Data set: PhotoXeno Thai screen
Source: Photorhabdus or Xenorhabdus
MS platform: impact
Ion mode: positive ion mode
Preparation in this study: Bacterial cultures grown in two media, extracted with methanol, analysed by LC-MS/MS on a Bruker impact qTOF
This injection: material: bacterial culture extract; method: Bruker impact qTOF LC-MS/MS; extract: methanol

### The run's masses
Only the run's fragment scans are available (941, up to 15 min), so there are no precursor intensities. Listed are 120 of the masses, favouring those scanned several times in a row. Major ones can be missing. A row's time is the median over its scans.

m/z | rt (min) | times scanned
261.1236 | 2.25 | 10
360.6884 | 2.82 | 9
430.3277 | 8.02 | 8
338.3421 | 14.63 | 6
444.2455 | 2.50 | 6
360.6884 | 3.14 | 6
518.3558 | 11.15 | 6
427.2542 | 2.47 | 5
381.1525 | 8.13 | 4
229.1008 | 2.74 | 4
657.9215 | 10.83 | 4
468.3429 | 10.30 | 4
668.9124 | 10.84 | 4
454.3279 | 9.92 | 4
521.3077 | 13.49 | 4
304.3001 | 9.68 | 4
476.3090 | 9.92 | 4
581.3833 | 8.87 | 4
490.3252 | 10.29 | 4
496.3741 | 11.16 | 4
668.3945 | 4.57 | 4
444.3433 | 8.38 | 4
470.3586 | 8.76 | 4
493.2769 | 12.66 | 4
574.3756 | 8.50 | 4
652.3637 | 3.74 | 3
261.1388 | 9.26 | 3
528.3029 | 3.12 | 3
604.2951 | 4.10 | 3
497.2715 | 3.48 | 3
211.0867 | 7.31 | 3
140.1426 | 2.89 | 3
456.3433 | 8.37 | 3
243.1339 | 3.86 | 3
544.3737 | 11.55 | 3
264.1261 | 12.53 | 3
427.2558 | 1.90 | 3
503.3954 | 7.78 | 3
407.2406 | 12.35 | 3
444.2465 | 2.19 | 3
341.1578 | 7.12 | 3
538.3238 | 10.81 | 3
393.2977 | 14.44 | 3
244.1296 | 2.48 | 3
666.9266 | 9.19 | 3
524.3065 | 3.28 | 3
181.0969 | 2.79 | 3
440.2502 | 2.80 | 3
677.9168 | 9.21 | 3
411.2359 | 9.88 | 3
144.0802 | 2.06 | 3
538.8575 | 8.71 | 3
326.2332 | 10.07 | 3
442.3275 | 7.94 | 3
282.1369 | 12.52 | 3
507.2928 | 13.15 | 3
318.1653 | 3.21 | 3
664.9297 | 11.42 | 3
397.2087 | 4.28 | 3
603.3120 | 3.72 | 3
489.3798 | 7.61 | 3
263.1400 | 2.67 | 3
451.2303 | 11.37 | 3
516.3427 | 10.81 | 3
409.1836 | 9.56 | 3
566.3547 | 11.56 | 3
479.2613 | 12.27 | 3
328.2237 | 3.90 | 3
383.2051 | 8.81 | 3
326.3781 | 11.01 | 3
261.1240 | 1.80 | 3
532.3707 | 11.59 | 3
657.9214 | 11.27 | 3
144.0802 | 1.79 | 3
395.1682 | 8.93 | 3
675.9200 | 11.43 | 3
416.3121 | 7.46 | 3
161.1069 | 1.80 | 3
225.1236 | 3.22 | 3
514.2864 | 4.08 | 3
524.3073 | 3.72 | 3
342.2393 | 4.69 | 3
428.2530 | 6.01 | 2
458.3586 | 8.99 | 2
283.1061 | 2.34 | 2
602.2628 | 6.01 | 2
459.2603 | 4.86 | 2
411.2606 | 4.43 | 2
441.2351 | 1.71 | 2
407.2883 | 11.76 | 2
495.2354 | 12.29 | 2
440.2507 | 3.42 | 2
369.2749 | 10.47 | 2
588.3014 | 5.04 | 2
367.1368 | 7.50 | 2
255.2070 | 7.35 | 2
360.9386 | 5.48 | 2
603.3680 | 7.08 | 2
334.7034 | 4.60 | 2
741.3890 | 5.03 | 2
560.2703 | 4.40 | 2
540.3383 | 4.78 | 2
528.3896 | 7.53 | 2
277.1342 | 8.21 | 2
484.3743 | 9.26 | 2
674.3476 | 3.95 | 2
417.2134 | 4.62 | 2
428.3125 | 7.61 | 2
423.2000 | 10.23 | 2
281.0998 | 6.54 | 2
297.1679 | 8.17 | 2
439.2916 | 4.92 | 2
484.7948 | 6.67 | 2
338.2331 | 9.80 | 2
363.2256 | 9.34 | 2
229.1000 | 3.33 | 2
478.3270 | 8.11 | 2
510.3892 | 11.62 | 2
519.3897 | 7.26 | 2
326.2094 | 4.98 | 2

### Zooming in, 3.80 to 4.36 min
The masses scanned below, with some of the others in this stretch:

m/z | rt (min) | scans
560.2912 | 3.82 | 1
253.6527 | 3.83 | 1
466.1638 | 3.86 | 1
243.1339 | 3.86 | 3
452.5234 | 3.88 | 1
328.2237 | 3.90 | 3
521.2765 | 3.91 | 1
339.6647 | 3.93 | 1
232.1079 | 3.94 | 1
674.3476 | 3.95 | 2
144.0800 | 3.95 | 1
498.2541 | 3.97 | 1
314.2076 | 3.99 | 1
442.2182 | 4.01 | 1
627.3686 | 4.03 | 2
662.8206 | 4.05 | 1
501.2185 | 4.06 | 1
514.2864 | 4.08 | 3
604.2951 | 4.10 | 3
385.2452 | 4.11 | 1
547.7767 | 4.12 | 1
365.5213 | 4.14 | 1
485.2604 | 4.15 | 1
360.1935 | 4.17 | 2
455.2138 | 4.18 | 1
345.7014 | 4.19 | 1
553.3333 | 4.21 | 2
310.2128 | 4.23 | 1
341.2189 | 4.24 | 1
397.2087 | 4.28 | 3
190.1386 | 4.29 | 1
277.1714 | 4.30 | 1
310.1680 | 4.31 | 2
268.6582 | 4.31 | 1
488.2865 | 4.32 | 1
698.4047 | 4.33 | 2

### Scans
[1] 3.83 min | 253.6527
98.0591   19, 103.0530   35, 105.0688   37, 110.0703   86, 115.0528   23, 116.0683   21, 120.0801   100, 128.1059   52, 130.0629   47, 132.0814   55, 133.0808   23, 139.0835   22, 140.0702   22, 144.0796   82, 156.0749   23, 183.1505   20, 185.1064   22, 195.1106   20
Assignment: Formula: undetermined. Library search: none.

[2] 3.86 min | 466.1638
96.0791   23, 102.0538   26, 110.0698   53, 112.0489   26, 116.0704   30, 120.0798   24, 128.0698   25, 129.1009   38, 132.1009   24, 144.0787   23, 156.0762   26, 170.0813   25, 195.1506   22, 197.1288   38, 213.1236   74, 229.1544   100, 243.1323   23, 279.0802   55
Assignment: Fragments with one fitting formula: 116.0704 C5H10NO2+, 102.0538 C4H8NO2+. Ranked ion formulas (unconfirmed): C17H28N3O12+, score 0.21. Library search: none.

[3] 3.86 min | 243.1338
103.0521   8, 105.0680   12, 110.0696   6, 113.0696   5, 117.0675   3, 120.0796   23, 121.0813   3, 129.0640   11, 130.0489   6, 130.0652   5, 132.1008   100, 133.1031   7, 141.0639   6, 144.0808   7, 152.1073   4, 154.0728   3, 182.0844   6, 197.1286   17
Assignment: C11H19N2O4+; most likely C11H18N2O4 as [M+H]+. No structure assigned. Estimated probability 0.85.
Assigned peaks:
- 103.0521: C8H7+
- 105.0680: C8H9+
- 113.0696: C5H9N2O+
- 129.0640: C5H9N2O2+
- 130.0489: C5H8NO3+
- 132.1008: C6H14NO2+
- 141.0639: C6H9N2O2+
- 144.0808: C10H10N+
- 197.1286: C10H17N2O2+ (CH2O2 lost)
Structure candidates for C11H18N2O4 [M+H]+, most likely first:
- Pyroglutamylleucine, CC(C)CC(NC(=O)C1CCC(=O)N1)C(=O)O (11%)
- CC(C)CC1NC(=O)C(CCC(=O)O)NC1=O (5%)
- other (84%)

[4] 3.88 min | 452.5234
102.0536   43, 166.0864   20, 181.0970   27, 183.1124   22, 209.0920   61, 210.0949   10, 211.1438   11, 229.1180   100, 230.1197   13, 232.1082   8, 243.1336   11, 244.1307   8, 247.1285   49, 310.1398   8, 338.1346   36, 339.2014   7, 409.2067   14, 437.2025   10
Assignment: Fragments with one fitting formula: 102.0536 C4H8NO2+. Formula: undetermined. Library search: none.

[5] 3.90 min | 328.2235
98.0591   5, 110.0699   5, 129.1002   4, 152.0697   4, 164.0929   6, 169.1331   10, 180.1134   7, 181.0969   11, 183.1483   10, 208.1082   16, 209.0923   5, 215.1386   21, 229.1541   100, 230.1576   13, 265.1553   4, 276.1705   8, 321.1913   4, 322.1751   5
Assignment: Tentatively CCC(C)C(NC(=O)C1CCCN1C(=O)C(N)C(C)C)C(=O)O or a related isomer (C16H29N3O4, [M+H]+). Estimated probability 0.51.
Assigned peaks:
- 98.0591: C5H8NO+
- 110.0699: C5H8N3+
- 169.1331: C9H17N2O+
- 181.0969: C9H13N2O2+
- 183.1483: C10H19N2O+
- 215.1386: C10H19N2O3+
- 229.1541: C11H21N2O3+ (C5H9NO lost)
- 265.1553: C14H21N2O3+
- 276.1705: C15H22N3O2+
Structure candidates for C16H29N3O4 [M+H]+, most likely first:
- CCC(C)C(NC(=O)C1CCCN1C(=O)C(N)C(C)C)C(=O)O (15%)
- Diprotin B, CC(C)CC(NC(=O)C1CCCN1C(=O)C(N)C(C)C)C(=O)O (15%)
- other (70%)

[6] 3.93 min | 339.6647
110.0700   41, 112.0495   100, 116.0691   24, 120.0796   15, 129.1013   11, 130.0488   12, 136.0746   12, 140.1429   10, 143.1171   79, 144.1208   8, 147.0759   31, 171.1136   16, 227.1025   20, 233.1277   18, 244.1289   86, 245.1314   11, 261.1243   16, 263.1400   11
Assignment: Fragments with one fitting formula: 116.0691 C5H10NO2+. Formula: undetermined. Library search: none.

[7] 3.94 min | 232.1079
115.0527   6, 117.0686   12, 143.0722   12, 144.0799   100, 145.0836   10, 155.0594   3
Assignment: Ranked ion formulas (unconfirmed): C12H14N3O2+, score 0.51. The first would be C12H13N3O2 as [M+H]+. Assuming C12H14N3O2+: assigned product ions: 144.0799 C10H10N+, 117.0686 C9H9+, 115.0527 C9H7+. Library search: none.

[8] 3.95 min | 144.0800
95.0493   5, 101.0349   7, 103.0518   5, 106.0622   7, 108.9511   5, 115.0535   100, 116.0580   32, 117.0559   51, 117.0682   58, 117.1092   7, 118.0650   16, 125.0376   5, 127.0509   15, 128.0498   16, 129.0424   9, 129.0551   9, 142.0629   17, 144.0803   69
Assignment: Ion formula C10H10N+; adduct and structure open. Estimated probability 0.98.
Assigned peaks:
- 103.0518: C8H7+ (C2H3N lost)
- 115.0535: C9H7+ (CH3N lost)
- 117.0682: C9H9+ (HCN lost)
- 118.0650: C8H8N+ (C2H2 lost)
- 128.0498: C9H6N+ (CH4 lost)
- 144.0803: C10H10N+ precursor

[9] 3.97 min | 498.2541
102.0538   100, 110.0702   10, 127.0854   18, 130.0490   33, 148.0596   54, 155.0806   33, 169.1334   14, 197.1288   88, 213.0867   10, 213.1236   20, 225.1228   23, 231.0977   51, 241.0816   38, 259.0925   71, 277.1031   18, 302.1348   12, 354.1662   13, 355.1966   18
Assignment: Fragments with one fitting formula: 102.0538 C4H8NO2+. Formula: undetermined. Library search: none.

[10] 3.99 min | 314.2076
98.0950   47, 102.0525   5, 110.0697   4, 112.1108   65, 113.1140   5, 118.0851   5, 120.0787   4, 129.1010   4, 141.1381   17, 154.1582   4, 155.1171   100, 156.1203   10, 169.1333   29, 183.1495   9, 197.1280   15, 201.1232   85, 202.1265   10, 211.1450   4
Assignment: C15H28N3O4+; most likely C15H27N3O4 as [M+H]+. No structure assigned. Estimated probability 0.71. Class: Carboxylic acids and derivatives.
Assigned peaks:
- 98.0950: C6H12N+
- 102.0525: C4H8NO2+
- 110.0697: C5H8N3+
- 112.1108: C7H14N+
- 118.0851: C5H12NO2+
- 141.1381: C8H17N2+
- 155.1171: C8H15N2O+
- 169.1333: C9H17N2O+
- 183.1495: C10H19N2O+
- 197.1280: C10H17N2O2+
- 201.1232: C9H17N2O3+
- 211.1450: C11H19N2O2+

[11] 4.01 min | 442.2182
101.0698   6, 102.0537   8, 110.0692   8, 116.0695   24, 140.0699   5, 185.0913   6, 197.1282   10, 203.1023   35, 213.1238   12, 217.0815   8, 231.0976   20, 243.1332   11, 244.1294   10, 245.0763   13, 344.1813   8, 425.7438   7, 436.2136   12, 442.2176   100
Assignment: Fragments with one fitting formula: 116.0695 C5H10NO2+, 102.0537 C4H8NO2+, 101.0698 C4H9N2O+. Formula: undetermined. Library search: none.

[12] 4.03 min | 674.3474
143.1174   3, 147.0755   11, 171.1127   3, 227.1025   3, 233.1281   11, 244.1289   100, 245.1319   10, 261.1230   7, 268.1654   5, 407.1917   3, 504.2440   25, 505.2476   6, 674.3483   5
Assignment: Tentatively CC(N)C(=O)NC(C(=O)N1CCCC1C(=O)NC(Cc1ccc(O)cc1)C(=O)N1CCCC1C(=O)NC(CCC(N)=O)C(=O)O)C(C)C or a related isomer (C32H47N7O9, [M+H]+). Estimated probability 0.51.
Assigned peaks:
- 147.0755: C5H11N2O3+
- 674.3483: C32H48N7O9+ precursor

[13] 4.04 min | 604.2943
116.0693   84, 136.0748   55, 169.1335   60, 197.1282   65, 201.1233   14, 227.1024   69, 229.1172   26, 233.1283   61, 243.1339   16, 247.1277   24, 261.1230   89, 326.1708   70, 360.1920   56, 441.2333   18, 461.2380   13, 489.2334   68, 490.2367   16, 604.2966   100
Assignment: Likely beta-casochemotide-1, CC(C)C(NC(=O)C1CCCN1C(=O)C(N)Cc1ccc(O)cc1)C(=O)NC(CCC(=O)O)C(=O)N1CCCC1C(=O)O or a close isomer (C29H41N5O9, [M+H]+). Estimated probability 0.72. Class: Polypeptides.
Assigned peaks:
- 116.0693: C5H10NO2+
- 136.0748: C8H10NO+
- 169.1335: C9H17N2O+
- 197.1282: C10H17N2O2+
- 201.1233: C9H17N2O3+
- 229.1172: C10H17N2O4+
- 247.1277: C10H19N2O5+
- 489.2334: C24H33N4O7+
- 604.2966: C29H42N5O9+ precursor

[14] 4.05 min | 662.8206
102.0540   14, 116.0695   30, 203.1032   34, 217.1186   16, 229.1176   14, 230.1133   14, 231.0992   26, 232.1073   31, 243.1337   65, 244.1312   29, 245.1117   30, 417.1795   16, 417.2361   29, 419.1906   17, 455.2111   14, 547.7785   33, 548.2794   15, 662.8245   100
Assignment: Fragments with one fitting formula: 116.0695 C5H10NO2+, 102.0540 C4H8NO2+. Formula: undetermined. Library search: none.

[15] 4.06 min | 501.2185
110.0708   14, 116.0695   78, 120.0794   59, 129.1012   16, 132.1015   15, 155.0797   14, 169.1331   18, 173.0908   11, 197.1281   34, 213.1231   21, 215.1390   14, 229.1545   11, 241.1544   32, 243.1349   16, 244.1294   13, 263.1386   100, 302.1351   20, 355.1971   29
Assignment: Fragments with one fitting formula: 116.0695 C5H10NO2+. Formula: undetermined. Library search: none.

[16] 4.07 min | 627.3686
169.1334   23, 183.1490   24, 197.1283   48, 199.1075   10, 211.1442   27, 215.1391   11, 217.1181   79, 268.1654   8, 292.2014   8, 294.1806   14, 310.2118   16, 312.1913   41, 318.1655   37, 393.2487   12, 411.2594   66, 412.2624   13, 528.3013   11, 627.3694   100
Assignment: Tentatively CCC(C)C(NC(=O)C1CCCN1C(=O)C(N)C(C)C)C(=O)NC(C(=O)N1CCCC1C(=O)NC(C(=O)O)C(C)O)C(C)O or a related isomer (C29H50N6O9, [M+H]+). Estimated probability 0.52. Class: Polypeptides.
Assigned peaks:
- 169.1334: C9H17N2O+
- 183.1490: C10H19N2O+
- 197.1283: C10H17N2O2+
- 199.1075: C9H15N2O3+
- 528.3013: C24H42N5O8+ (C5H9NO lost)
- 627.3694: C29H51N6O9+ precursor
Structure candidates for C29H50N6O9 [M+H]+, most likely first:
- CCC(C)C(NC(=O)C1CCCN1C(=O)C(N)C(C)C)C(=O)NC(C(=O)N1CCCC1C(=O)NC(C(=O)O)C(C)O)C(C)O (38%)
- CC(C)CC(NC(=O)C1CCCN1C(=O)C(N)C(C)C)C(=O)NC(C(=O)N1CCCC1C(=O)NC(C(=O)O)C(C)O)C(C)O (in silico) (4%)
- other (58%)

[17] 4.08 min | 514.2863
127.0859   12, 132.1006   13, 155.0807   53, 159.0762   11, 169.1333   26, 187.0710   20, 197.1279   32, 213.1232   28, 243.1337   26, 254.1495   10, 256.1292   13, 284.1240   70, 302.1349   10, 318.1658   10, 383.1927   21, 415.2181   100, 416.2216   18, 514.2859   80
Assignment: C23H40N5O8+; most likely C23H39N5O8 as [M+H]+. No structure assigned. Estimated probability 0.96.
Assigned peaks:
- 127.0859: C6H11N2O+
- 132.1006: C6H14NO2+
- 155.0807: C7H11N2O2+
- 159.0762: C6H11N2O3+
- 169.1333: C9H17N2O+
- 187.0710: C7H11N2O4+
- 197.1279: C10H17N2O2+
- 213.1232: C10H17N2O3+
- 284.1240: C12H18N3O5+
- 302.1349: C12H20N3O6+
- 514.2859: C23H40N5O8+ precursor

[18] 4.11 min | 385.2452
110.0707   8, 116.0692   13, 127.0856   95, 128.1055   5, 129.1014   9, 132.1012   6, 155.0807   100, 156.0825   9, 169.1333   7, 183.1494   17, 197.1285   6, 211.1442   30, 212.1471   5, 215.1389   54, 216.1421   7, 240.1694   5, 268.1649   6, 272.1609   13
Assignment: C18H33N4O5+; most likely C18H32N4O5 as [M+H]+. No structure assigned. Estimated probability 0.94. Class: Polypeptides.
Assigned peaks:
- 110.0707: C5H8N3+
- 116.0692: C5H10NO2+
- 127.0856: C6H11N2O+
- 128.1055: C7H14NO+
- 132.1012: C6H14NO2+
- 155.0807: C7H11N2O2+
- 169.1333: C9H17N2O+
- 183.1494: C10H19N2O+
- 197.1285: C10H17N2O2+
- 240.1694: C12H22N3O2+
- 268.1649: C13H22N3O3+
Structure candidates for C18H32N4O5 [M+H]+, most likely first:
- CC(C)CC(N)C(=O)NCC(=O)N1CCCC1C(=O)NC(C(=O)O)C(C)C (in silico) (9%)
- CCC(C)C(N)C(=O)NCC(=O)N1CCCC1C(=O)NC(C(=O)O)C(C)C (in silico) (7%)
- other (84%)

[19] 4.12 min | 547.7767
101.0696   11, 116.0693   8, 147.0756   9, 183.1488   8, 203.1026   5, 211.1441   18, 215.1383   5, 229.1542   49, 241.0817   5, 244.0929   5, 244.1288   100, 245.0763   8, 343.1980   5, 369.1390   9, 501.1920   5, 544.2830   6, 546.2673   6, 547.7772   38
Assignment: Fragments with one fitting formula: 116.0693 C5H10NO2+, 101.0696 C4H9N2O+. Formula: undetermined. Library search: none.

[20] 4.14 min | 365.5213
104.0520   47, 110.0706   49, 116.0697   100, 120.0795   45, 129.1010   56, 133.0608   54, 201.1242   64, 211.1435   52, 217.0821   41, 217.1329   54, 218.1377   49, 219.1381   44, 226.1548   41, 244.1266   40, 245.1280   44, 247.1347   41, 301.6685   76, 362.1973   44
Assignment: Fragments with one fitting formula: 116.0697 C5H10NO2+. Formula: undetermined. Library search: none.

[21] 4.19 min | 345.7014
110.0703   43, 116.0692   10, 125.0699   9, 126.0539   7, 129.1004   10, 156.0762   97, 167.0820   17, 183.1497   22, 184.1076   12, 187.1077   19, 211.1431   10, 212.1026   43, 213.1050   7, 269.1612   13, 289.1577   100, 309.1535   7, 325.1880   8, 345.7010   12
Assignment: Fragments with one fitting formula: 116.0692 C5H10NO2+. Formula: undetermined. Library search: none.

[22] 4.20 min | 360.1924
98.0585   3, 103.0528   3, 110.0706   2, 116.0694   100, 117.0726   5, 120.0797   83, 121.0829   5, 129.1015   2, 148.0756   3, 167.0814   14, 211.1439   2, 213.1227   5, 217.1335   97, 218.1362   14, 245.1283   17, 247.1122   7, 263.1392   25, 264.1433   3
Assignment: Tentatively Pro-Phe-Pro, O=C(NC(Cc1ccccc1)C(=O)N1CCCC1C(=O)O)C1CCCN1 or a related isomer (C19H25N3O4, [M+H]+). Estimated probability 0.57. Class: Polypeptides.
Assigned peaks:
- 116.0694: C5H10NO2+
- 167.0814: C8H11N2O2+
- 213.1227: C10H17N2O3+
- 217.1335: C13H17N2O+
- 245.1283: C14H17N2O2+
- 247.1122: C18H15O+

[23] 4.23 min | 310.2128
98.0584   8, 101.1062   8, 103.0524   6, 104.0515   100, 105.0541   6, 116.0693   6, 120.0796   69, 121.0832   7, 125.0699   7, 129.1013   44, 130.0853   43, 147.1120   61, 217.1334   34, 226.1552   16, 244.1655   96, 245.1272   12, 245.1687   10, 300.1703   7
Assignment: Fragments with one fitting formula: 116.0693 C5H10NO2+, 101.1062 C5H13N2+. Formula: undetermined. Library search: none.

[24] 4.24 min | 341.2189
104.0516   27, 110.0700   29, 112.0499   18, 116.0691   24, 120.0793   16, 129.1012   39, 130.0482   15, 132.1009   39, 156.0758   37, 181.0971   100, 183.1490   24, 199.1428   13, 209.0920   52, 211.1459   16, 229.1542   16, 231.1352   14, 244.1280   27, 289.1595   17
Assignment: Fragments with one fitting formula: 116.0691 C5H10NO2+. Formula: undetermined. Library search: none.

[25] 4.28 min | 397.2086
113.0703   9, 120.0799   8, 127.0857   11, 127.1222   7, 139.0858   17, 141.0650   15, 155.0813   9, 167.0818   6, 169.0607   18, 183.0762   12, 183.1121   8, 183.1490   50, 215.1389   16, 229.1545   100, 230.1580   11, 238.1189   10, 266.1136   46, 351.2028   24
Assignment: C18H29N4O6+; most likely C18H28N4O6 as [M+H]+. No structure assigned. Estimated probability 0.92. Class: Polypeptides.
Assigned peaks:
- 113.0703: C5H9N2O+
- 127.0857: C6H11N2O+
- 127.1222: C7H15N2+
- 139.0858: C7H11N2O+
- 141.0650: C6H9N2O2+
- 155.0813: C7H11N2O2+
- 167.0818: C8H11N2O2+
- 169.0607: C7H9N2O3+
- 183.0762: C8H11N2O3+
- 183.1121: C9H15N2O2+
- 183.1490: C10H19N2O+
- 351.2028: C17H27N4O4+ (CH2O2 lost)
Structure candidates for C18H28N4O6 [M+H]+, most likely first:
- CCC(C)C(NC(=O)C1CCCN1C(=O)CNC(=O)C1CCC(=O)N1)C(=O)O (in silico) (18%)
- CC(C)CC(NC(=O)C1CCCN1C(=O)CNC(=O)C1CCC(=O)N1)C(=O)O (in silico) (5%)
- other (77%)

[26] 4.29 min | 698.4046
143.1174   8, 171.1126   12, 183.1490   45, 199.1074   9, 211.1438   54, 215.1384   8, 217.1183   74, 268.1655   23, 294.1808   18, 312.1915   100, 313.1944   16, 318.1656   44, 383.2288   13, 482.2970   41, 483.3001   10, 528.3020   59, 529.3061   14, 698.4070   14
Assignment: C32H56N7O10+; most likely C32H55N7O10 as [M+H]+. No structure assigned. Estimated probability 0.99. Class: Polypeptides.
Assigned peaks:
- 143.1174: C7H15N2O+
- 171.1126: C8H15N2O2+
- 183.1490: C10H19N2O+
- 199.1074: C9H15N2O3+
- 211.1438: C11H19N2O2+
- 215.1384: C10H19N2O3+
- 698.4070: C32H56N7O10+ precursor

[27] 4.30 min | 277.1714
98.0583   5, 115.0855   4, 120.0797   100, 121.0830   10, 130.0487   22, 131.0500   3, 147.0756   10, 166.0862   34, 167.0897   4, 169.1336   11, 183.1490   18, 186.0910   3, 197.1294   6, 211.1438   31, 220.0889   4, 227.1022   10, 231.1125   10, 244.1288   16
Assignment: Ranked ion formulas (unconfirmed): C12H25N2O5+, score 0.10. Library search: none.

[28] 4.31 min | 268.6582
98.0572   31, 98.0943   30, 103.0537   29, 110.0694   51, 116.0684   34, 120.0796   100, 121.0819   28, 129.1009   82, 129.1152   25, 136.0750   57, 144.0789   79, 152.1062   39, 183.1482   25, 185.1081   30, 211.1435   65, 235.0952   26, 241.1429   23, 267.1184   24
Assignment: Formula: undetermined. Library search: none.

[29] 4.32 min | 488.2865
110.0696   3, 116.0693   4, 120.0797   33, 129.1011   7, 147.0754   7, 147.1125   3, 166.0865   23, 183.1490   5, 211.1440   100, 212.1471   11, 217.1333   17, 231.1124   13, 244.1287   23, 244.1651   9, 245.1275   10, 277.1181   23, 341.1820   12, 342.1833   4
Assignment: Ranked ion formulas (unconfirmed): C30H38N3O3+, score 0.11. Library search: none.

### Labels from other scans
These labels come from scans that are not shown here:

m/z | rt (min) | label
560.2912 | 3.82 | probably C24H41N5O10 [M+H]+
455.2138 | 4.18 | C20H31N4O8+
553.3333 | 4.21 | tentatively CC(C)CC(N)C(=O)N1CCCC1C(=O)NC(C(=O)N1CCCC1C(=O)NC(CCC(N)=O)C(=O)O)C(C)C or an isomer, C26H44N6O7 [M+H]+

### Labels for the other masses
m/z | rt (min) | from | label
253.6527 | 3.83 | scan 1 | unlabelled
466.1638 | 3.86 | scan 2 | unlabelled
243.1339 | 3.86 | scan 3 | probably C11H18N2O4 [M+H]+
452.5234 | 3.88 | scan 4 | unlabelled
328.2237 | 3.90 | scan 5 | tentatively CCC(C)C(NC(=O)C1CCCN1C(=O)C(N)C(C)C)C(=O)O or an isomer, C16H29N3O4 [M+H]+
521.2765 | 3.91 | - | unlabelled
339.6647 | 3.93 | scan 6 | unlabelled
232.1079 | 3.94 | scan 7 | unlabelled
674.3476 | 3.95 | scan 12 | tentatively CC(N)C(=O)NC(C(=O)N1CCCC1C(=O)NC(Cc1ccc(O)cc1)C(=O)N1CCCC1C(=O)NC(CCC(N)=O)C(=O)O)C(C)C or an isomer, C32H47N7O9 [M+H]+
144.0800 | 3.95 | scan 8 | C10H10N+
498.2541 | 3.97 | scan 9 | unlabelled
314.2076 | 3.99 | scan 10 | probably C15H27N3O4 [M+H]+
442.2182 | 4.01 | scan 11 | unlabelled
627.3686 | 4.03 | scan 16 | tentatively CCC(C)C(NC(=O)C1CCCN1C(=O)C(N)C(C)C)C(=O)NC(C(=O)N1CCCC1C(=O)NC(C(=O)O)C(C)O)C(C)O or an isomer, C29H50N6O9 [M+H]+
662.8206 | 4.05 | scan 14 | unlabelled
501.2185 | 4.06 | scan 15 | unlabelled
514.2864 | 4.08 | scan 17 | probably C23H39N5O8 [M+H]+
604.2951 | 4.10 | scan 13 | likely beta-casochemotide-1 or an isomer, C29H41N5O9 [M+H]+
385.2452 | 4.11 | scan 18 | probably C18H32N4O5 [M+H]+
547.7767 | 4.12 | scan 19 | unlabelled
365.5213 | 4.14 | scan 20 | unlabelled
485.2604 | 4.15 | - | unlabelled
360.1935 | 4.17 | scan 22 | tentatively Pro-Phe-Pro or an isomer, C19H25N3O4 [M+H]+
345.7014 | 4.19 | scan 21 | unlabelled
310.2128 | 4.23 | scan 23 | unlabelled
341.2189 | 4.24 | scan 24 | unlabelled
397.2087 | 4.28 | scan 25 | probably C18H28N4O6 [M+H]+
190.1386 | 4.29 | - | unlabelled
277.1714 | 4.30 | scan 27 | unlabelled
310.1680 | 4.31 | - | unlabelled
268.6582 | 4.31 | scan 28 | unlabelled
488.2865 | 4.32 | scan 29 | unlabelled
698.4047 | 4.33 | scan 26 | probably C32H55N7O10 [M+H]+